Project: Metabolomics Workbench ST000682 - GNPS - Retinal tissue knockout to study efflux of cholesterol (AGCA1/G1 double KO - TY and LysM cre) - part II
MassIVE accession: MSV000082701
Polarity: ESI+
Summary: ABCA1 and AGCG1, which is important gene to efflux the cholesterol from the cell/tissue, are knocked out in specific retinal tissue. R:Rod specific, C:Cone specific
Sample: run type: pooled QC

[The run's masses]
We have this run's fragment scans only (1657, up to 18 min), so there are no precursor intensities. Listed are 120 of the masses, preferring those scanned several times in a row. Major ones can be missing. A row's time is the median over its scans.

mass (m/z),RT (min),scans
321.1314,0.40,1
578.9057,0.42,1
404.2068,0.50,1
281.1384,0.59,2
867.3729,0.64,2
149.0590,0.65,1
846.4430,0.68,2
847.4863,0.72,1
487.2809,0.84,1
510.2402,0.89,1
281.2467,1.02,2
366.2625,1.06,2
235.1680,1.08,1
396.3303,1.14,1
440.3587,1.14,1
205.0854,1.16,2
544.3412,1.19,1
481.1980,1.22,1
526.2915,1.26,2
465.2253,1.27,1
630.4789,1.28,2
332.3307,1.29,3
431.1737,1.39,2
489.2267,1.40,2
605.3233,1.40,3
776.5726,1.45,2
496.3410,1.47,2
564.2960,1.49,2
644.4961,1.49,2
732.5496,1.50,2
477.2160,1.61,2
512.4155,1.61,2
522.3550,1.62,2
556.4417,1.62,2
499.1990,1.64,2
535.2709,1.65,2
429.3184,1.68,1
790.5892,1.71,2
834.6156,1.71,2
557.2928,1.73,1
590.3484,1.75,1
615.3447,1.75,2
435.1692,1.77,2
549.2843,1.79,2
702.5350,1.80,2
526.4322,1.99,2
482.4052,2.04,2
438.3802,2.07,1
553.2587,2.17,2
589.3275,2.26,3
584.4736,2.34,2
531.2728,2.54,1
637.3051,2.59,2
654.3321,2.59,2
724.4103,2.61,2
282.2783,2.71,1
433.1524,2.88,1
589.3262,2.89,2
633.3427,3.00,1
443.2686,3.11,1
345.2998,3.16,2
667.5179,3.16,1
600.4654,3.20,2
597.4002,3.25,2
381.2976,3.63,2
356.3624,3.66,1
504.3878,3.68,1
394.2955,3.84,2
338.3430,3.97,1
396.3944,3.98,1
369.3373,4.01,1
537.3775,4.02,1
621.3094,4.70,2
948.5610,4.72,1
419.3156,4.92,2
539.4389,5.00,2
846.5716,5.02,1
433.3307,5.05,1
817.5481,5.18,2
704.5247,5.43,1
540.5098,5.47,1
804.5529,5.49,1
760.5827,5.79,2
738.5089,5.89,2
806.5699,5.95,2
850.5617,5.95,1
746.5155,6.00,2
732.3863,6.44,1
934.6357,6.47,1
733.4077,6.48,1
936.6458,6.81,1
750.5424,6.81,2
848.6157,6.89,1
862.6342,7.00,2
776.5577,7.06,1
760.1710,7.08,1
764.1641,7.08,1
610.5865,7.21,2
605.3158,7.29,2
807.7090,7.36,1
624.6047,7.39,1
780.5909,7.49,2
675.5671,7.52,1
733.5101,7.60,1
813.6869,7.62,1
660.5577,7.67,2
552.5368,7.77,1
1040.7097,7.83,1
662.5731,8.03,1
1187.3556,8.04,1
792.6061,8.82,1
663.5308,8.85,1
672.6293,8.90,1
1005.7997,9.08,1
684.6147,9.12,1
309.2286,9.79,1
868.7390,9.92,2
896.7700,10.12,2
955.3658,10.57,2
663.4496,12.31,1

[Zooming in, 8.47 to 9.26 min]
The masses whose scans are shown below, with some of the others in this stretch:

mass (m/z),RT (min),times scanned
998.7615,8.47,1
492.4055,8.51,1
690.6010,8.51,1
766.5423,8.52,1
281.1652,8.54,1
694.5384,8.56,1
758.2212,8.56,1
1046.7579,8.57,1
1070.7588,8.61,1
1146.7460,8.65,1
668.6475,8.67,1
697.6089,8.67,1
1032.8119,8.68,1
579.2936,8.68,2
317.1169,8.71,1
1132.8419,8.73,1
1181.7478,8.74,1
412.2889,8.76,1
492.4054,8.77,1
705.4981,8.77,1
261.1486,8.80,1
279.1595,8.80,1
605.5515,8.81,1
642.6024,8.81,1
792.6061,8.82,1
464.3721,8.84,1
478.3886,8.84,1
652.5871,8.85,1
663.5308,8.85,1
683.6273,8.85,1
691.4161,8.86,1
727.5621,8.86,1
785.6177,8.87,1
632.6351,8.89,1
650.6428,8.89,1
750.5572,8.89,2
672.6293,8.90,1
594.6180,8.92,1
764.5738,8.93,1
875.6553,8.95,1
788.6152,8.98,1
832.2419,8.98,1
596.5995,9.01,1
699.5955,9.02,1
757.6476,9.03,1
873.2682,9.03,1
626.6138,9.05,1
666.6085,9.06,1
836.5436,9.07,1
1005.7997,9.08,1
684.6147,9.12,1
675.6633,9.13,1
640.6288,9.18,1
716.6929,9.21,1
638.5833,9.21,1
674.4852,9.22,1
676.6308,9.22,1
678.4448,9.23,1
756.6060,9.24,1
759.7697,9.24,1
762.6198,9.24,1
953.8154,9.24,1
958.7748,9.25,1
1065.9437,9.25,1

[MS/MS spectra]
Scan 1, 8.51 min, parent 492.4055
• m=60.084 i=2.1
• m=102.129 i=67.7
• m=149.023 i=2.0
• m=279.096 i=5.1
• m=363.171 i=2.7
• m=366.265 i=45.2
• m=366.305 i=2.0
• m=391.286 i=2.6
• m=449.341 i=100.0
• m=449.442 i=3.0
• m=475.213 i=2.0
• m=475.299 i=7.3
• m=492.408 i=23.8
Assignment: Best ion formula, uncertain: C30H54NO4+.
Assigned peaks: m/z 492.408 C30H54NO4+ (precursor); m/z 366.265 C21H36NO4+ (loss of C9H18); m/z 102.129 C6H16N+

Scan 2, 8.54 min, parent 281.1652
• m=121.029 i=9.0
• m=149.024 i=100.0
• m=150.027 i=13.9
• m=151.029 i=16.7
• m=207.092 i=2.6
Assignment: Ion C16H23O4+, likely [M+H]+ of C16H22O4; structure open. The selected precursor is its M+2 isotope peak.

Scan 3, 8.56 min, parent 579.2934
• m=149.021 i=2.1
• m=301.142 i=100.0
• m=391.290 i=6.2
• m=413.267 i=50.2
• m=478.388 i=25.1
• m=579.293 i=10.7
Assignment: Best ion formula, uncertain: C32H44NaO8+. Class: Benzene and substituted derivatives.
Assigned peaks: m/z 579.293 C32H44NaO8+ (precursor); m/z 301.142 C16H22NaO4+

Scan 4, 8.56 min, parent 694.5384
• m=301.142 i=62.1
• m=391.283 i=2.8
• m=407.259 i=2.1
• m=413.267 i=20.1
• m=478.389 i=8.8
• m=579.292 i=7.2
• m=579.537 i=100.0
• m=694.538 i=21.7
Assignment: Ion formula C37H77NO8P+; adduct and structure open.

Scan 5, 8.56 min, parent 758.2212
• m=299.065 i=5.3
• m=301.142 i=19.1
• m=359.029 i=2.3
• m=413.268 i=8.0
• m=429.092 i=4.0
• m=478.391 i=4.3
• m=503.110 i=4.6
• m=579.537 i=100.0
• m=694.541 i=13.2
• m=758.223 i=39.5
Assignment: Likely siloxane background ion. A better scan would help confirm this.

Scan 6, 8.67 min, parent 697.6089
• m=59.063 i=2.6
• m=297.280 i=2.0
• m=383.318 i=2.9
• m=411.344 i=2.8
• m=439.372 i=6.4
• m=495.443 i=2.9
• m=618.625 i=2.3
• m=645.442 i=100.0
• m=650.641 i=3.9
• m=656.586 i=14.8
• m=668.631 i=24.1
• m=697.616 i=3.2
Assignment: Best ion formula, uncertain: C41H81N2O6+. This ion alone may not settle the call. Much of the strong signal is not assigned to this ion.

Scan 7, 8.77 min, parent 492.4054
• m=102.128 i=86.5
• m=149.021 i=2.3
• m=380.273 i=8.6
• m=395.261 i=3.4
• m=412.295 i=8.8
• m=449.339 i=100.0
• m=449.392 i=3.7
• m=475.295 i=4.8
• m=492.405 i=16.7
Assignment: Best ion formula, uncertain: C30H54NO4+. A better scan would help confirm this.

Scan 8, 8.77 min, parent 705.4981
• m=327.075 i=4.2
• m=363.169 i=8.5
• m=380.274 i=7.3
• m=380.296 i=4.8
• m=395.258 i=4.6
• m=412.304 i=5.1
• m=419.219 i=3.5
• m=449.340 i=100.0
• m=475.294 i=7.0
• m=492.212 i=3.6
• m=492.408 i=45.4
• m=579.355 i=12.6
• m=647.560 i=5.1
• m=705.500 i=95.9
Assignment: Ranked ion formulas (unconfirmed): C40H70N2O6P+, score 0.08. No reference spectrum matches.

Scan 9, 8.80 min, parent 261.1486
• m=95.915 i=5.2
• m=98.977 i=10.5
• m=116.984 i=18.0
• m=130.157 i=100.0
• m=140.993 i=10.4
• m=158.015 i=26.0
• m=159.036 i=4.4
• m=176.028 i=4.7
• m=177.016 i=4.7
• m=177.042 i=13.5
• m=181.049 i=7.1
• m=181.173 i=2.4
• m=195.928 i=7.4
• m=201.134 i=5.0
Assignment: Ion formula C16H21O3+; adduct and structure open. This ion alone may not settle the call. Much of the strong signal is not assigned to this ion.

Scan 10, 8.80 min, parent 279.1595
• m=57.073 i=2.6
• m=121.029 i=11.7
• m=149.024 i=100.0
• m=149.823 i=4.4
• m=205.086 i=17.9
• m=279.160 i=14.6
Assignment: Ion C16H23O4+, likely [M+H]+ of C16H22O4; structure open.
Assigned peaks: m/z 279.160 C16H23O4+ (precursor); m/z 205.086 C12H13O3+ (loss of C4H10O); m/z 149.024 C8H5O3+ (loss of C8H18O); m/z 121.029 C7H5O2+ (loss of C9H18O2)
Ranked candidates for C16H22O4 [M+H]+: 0.49 Octyl hydrogen phthalate, CCCCCCCCOC(=O)c1ccccc1C(=O)O; 0.10 Dibutyl phthalate, CCCCOC(=O)c1ccccc1C(=O)OCCCC; 0.03 Diisobutyl phthalate, CC(C)COC(=O)c1ccccc1C(=O)OCC(C)C; 0.38 none of these

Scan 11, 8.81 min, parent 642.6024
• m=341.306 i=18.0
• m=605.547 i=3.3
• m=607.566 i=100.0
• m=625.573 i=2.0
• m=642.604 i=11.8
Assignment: Best ion formula, uncertain: C39H80NO5+.
Assigned peaks: m/z 642.604 C39H80NO5+ (precursor); m/z 607.566 C39H75O4+ (loss of H2O + NH3); m/z 341.306 C21H41O3+

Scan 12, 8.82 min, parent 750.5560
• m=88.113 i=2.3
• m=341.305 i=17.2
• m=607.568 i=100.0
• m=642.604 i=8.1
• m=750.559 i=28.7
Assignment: Ranked ion formulas (unconfirmed): C40H82NO7P2+, score 0.49. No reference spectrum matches.

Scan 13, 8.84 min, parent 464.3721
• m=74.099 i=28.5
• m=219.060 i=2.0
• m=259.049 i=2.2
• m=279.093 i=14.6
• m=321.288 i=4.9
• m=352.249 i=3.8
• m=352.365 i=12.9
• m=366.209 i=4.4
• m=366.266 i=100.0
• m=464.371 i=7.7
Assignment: Best ion formula, uncertain: C28H50NO4+. A better scan would help confirm this.
Assigned peaks: m/z 464.371 C28H50NO4+ (precursor); m/z 366.266 C21H36NO4+ (loss of C7H14)

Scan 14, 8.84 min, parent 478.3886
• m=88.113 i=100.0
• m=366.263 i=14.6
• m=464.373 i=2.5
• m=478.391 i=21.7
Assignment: Best ion formula, uncertain: C29H52NO4+.
Assigned peaks: m/z 478.391 C29H52NO4+ (precursor); m/z 366.263 C21H36NO4+ (loss of C8H16); m/z 88.113 C5H14N+

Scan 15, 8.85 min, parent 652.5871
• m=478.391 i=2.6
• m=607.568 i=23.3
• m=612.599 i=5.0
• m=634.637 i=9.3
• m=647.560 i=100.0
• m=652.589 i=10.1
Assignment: Likely inorganic or metal-containing ion.

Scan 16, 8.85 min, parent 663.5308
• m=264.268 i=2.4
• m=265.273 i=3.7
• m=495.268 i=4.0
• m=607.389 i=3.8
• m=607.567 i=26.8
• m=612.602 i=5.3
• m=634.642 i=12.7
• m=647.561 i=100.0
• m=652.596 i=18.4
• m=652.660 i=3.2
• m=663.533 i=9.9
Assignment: Best ion formula, uncertain: C39H76KO5+. This ion alone may not settle the call. Much of the strong signal is not assigned to this ion.

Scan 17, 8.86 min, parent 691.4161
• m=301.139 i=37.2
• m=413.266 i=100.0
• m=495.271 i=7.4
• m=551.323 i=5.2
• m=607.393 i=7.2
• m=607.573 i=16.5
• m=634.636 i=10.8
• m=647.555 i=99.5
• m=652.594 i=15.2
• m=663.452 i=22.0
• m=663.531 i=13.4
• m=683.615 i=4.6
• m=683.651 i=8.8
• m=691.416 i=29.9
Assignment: Best ion formula, uncertain: C40H60NaO8+. A better scan would help confirm this. Much of the strong signal is not assigned to this ion.

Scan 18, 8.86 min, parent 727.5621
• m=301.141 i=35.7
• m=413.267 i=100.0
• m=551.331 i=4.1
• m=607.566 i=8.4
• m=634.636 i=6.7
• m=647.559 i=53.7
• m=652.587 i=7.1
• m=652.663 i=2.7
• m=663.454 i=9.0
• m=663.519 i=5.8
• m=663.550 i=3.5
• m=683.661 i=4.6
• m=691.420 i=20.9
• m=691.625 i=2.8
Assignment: Ranked ion formulas (unconfirmed): C42H80O7P+, score 0.44; C44H75N2O6+, score 0.08. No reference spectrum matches.

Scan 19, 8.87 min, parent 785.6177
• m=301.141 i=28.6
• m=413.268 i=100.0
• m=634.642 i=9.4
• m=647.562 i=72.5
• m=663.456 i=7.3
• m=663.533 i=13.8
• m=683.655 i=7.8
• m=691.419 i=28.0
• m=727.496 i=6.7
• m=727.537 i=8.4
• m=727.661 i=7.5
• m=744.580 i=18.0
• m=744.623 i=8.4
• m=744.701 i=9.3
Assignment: A weak lead: PC O-36:4, C44H82NO7P, [M+NH4]+.
Assigned peaks: m/z 727.537 C40H76N2O7P+ (loss of C4H10)

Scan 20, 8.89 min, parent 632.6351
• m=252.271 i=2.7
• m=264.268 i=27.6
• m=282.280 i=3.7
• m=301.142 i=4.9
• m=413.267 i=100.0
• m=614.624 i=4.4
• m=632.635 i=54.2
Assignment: Best ion formula, uncertain: C42H82NO2+. Much of the strong signal is not assigned to this ion.

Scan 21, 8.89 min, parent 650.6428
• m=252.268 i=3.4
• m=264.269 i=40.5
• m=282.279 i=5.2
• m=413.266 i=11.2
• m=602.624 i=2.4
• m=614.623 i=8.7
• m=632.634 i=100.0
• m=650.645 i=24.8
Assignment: [M+H]+ of Cer 18:1;O2/24:0, C42H83NO3 (rule-based lipid annotation). Double-bond positions are not determined.
Assigned peaks: m/z 650.645 C42H84NO3+ (precursor); m/z 632.634 C42H82NO2+ (loss of H2O); m/z 614.623 C42H80NO+ (loss of 2 H2O); m/z 282.279 C18H36NO+; m/z 264.269 C18H34N+

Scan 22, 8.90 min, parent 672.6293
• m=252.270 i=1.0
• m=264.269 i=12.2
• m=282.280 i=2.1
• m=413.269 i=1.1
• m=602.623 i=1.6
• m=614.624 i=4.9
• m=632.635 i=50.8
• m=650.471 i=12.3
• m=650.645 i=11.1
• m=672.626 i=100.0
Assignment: Appears at about the same time as scan 21, and together they fit one molecule, C42H83NO3, as [M+H]+ there and [M+Na]+ here. So this ion is probably C42H83NNaO3+.
Assigned peaks: m/z 672.626 C42H83NNaO3+ (precursor); m/z 282.280 C18H36NO+; m/z 264.269 C18H34N+

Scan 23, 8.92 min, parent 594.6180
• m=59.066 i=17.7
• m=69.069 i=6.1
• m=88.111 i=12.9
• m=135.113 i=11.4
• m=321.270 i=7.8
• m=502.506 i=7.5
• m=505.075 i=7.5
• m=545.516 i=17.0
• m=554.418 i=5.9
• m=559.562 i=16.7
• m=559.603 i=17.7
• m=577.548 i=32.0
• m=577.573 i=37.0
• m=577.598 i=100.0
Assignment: Low-mass fragments fit 135.113 C5H15N2O2+, 69.069 C5H9+. Formula: undetermined. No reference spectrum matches.

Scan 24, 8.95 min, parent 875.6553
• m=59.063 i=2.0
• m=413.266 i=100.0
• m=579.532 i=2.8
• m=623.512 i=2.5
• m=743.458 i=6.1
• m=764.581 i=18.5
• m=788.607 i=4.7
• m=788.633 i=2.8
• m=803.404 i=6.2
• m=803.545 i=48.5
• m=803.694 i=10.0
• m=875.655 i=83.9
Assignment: Best ion formula, uncertain: C50H93NaO8P+. This ion alone may not settle the call.

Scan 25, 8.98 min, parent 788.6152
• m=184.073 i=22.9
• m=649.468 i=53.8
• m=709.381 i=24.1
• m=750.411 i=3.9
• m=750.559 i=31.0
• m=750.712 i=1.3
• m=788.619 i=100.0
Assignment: Ion C44H87NO8P+, likely [M+H]+ of C44H86NO8P; structure open. Class: Glycerophospholipids.
Assigned peaks: m/z 788.619 C44H87NO8P+ (precursor); m/z 184.073 C5H15NO4P+

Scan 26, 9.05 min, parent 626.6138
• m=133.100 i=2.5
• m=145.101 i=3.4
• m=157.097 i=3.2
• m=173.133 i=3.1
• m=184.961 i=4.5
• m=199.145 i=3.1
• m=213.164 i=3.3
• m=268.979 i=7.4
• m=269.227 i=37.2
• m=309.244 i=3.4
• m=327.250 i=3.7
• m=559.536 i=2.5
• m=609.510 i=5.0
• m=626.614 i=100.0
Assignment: Low-mass fragments fit 173.133 C13H17+, 145.101 C11H13+. Formula: undetermined. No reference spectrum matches.

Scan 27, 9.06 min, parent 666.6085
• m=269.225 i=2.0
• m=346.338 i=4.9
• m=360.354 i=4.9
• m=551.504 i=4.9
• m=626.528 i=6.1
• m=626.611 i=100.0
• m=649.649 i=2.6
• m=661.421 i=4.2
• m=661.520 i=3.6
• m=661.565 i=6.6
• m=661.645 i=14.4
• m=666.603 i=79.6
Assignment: Likely inorganic or metal-containing ion.

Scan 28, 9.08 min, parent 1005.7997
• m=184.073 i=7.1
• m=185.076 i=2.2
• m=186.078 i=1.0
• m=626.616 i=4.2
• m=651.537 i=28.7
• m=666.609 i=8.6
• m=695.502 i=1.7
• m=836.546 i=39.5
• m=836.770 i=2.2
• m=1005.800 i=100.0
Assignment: Best ion formula, uncertain: C59H110N2O8P+.
Assigned peaks: m/z 1005.800 C59H110N2O8P+ (precursor); m/z 695.502 C40H72O7P+; m/z 184.073 C5H15NO4P+

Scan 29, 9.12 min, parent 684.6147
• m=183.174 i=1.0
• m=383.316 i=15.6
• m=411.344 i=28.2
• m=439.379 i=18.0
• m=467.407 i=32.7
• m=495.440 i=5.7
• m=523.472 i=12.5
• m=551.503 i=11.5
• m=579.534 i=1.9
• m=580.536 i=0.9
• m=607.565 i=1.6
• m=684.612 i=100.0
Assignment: triacylglycerol; TG 38:0; C41H78O6; [M+NH4]+.
Assigned peaks: m/z 684.612 C41H82NO6+ (precursor); m/z 607.565 C39H75O4+ (loss of C2H7NO2); m/z 579.534 C37H71O4+ (loss of C4H11NO2); m/z 551.503 C35H67O4+ (loss of C6H15NO2); m/z 523.472 C33H63O4+ (loss of C8H19NO2); m/z 495.440 C31H59O4+ (loss of C10H23NO2); m/z 467.407 C29H55O4+; m/z 439.379 C27H51O4+; m/z 383.316 C23H43O4+

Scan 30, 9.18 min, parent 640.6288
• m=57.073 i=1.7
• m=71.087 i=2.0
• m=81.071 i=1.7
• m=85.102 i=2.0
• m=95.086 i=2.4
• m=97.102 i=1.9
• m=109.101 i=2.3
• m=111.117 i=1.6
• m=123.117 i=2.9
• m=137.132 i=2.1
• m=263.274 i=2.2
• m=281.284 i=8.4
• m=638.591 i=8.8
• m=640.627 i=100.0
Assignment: Low-mass fragments fit 137.132 C10H17+, 123.117 C9H15+, 111.117 C8H15+, 109.101 C8H13+, 97.102 C7H13+, 95.086 C7H11+, 85.102 C6H13+, 81.071 C6H9+. Formula: undetermined. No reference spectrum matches.

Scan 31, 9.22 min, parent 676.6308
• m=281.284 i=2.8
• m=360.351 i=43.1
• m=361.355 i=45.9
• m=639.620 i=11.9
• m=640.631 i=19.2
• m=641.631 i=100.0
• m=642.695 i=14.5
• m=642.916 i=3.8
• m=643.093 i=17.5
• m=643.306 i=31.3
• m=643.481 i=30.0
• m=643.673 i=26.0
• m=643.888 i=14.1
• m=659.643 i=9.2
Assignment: Likely inorganic or metal-containing ion.

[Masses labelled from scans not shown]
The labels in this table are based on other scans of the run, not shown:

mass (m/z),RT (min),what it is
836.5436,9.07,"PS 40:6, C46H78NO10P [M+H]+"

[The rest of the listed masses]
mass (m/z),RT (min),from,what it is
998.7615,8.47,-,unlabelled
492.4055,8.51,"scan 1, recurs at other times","tentatively C30H54NO4+ (perhaps background, or a peak's tail)"
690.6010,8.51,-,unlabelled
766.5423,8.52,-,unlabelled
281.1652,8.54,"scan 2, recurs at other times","perhaps an isotope peak of C16H23O4+ (perhaps background, or a peak's tail)"
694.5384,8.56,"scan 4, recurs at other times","probably C37H77NO8P+ (perhaps background, or a peak's tail)"
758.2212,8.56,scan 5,probably a siloxane background ion
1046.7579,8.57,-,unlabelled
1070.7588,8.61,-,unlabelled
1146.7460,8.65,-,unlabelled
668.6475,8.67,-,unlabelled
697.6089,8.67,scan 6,tentatively C41H81N2O6+ (the spectrum may be mixed)
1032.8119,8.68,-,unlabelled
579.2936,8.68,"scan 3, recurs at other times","tentatively C32H44NaO8+ (perhaps background, or a peak's tail)"
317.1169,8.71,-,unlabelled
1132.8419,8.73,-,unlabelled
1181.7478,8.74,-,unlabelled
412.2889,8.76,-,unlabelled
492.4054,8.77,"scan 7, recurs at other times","tentatively C30H54NO4+ (perhaps background, or a peak's tail)"
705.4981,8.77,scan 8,unlabelled
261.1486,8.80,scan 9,probably C16H21O3+ (the spectrum may be mixed)
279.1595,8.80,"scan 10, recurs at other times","probably C16H22O4 [M+H]+ (perhaps background, or a peak's tail)"
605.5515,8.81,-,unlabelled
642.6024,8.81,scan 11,tentatively C39H80NO5+
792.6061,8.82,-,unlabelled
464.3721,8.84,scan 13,tentatively C28H50NO4+
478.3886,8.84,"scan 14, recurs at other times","tentatively C29H52NO4+ (perhaps background, or a peak's tail)"
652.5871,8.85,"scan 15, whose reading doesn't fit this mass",unlabelled
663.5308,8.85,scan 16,tentatively C39H76KO5+ (the spectrum may be mixed)
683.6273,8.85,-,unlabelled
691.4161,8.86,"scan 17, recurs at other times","tentatively C40H60NaO8+ (the spectrum may be mixed) (perhaps background, or a peak's tail)"
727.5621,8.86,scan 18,unlabelled
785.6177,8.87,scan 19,"tentatively PC O-36:4, C44H82NO7P [M+NH4]+"
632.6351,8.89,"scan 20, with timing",probably [M+H-H2O]+ of the molecule that gives 650.6428 (Cer 18:1;O2/24:0)
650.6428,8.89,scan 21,"Cer 18:1;O2/24:0, C42H83NO3 [M+H]+"
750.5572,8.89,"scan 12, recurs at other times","unlabelled (perhaps background, or a peak's tail)"
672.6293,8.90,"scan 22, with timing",probably [M+Na]+ of the molecule that gives 650.6428 (Cer 18:1;O2/24:0)
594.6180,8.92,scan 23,unlabelled
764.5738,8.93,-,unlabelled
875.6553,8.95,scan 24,tentatively C50H93NaO8P+
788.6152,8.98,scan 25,probably C44H86NO8P [M+H]+
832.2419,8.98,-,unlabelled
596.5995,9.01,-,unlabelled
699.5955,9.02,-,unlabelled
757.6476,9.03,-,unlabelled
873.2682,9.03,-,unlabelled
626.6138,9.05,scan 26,unlabelled
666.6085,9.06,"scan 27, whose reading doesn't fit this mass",unlabelled
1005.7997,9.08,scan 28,tentatively C59H110N2O8P+
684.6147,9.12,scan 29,"TG 38:0, C41H78O6 [M+NH4]+"
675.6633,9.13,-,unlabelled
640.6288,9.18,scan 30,unlabelled
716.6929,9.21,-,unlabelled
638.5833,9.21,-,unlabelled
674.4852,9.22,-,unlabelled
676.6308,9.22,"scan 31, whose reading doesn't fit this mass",unlabelled
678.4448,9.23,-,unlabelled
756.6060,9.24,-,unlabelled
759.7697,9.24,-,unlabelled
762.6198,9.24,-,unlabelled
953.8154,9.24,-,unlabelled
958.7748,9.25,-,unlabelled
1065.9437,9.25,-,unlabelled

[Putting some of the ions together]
- At 8.89 min, 3 masses probably come from one molecule, Cer 18:1;O2/24:0 (C42H83NO3): 650.6428 [M+H]+, 672.6293 [M+Na]+ and 632.6351 [M+H-H2O]+.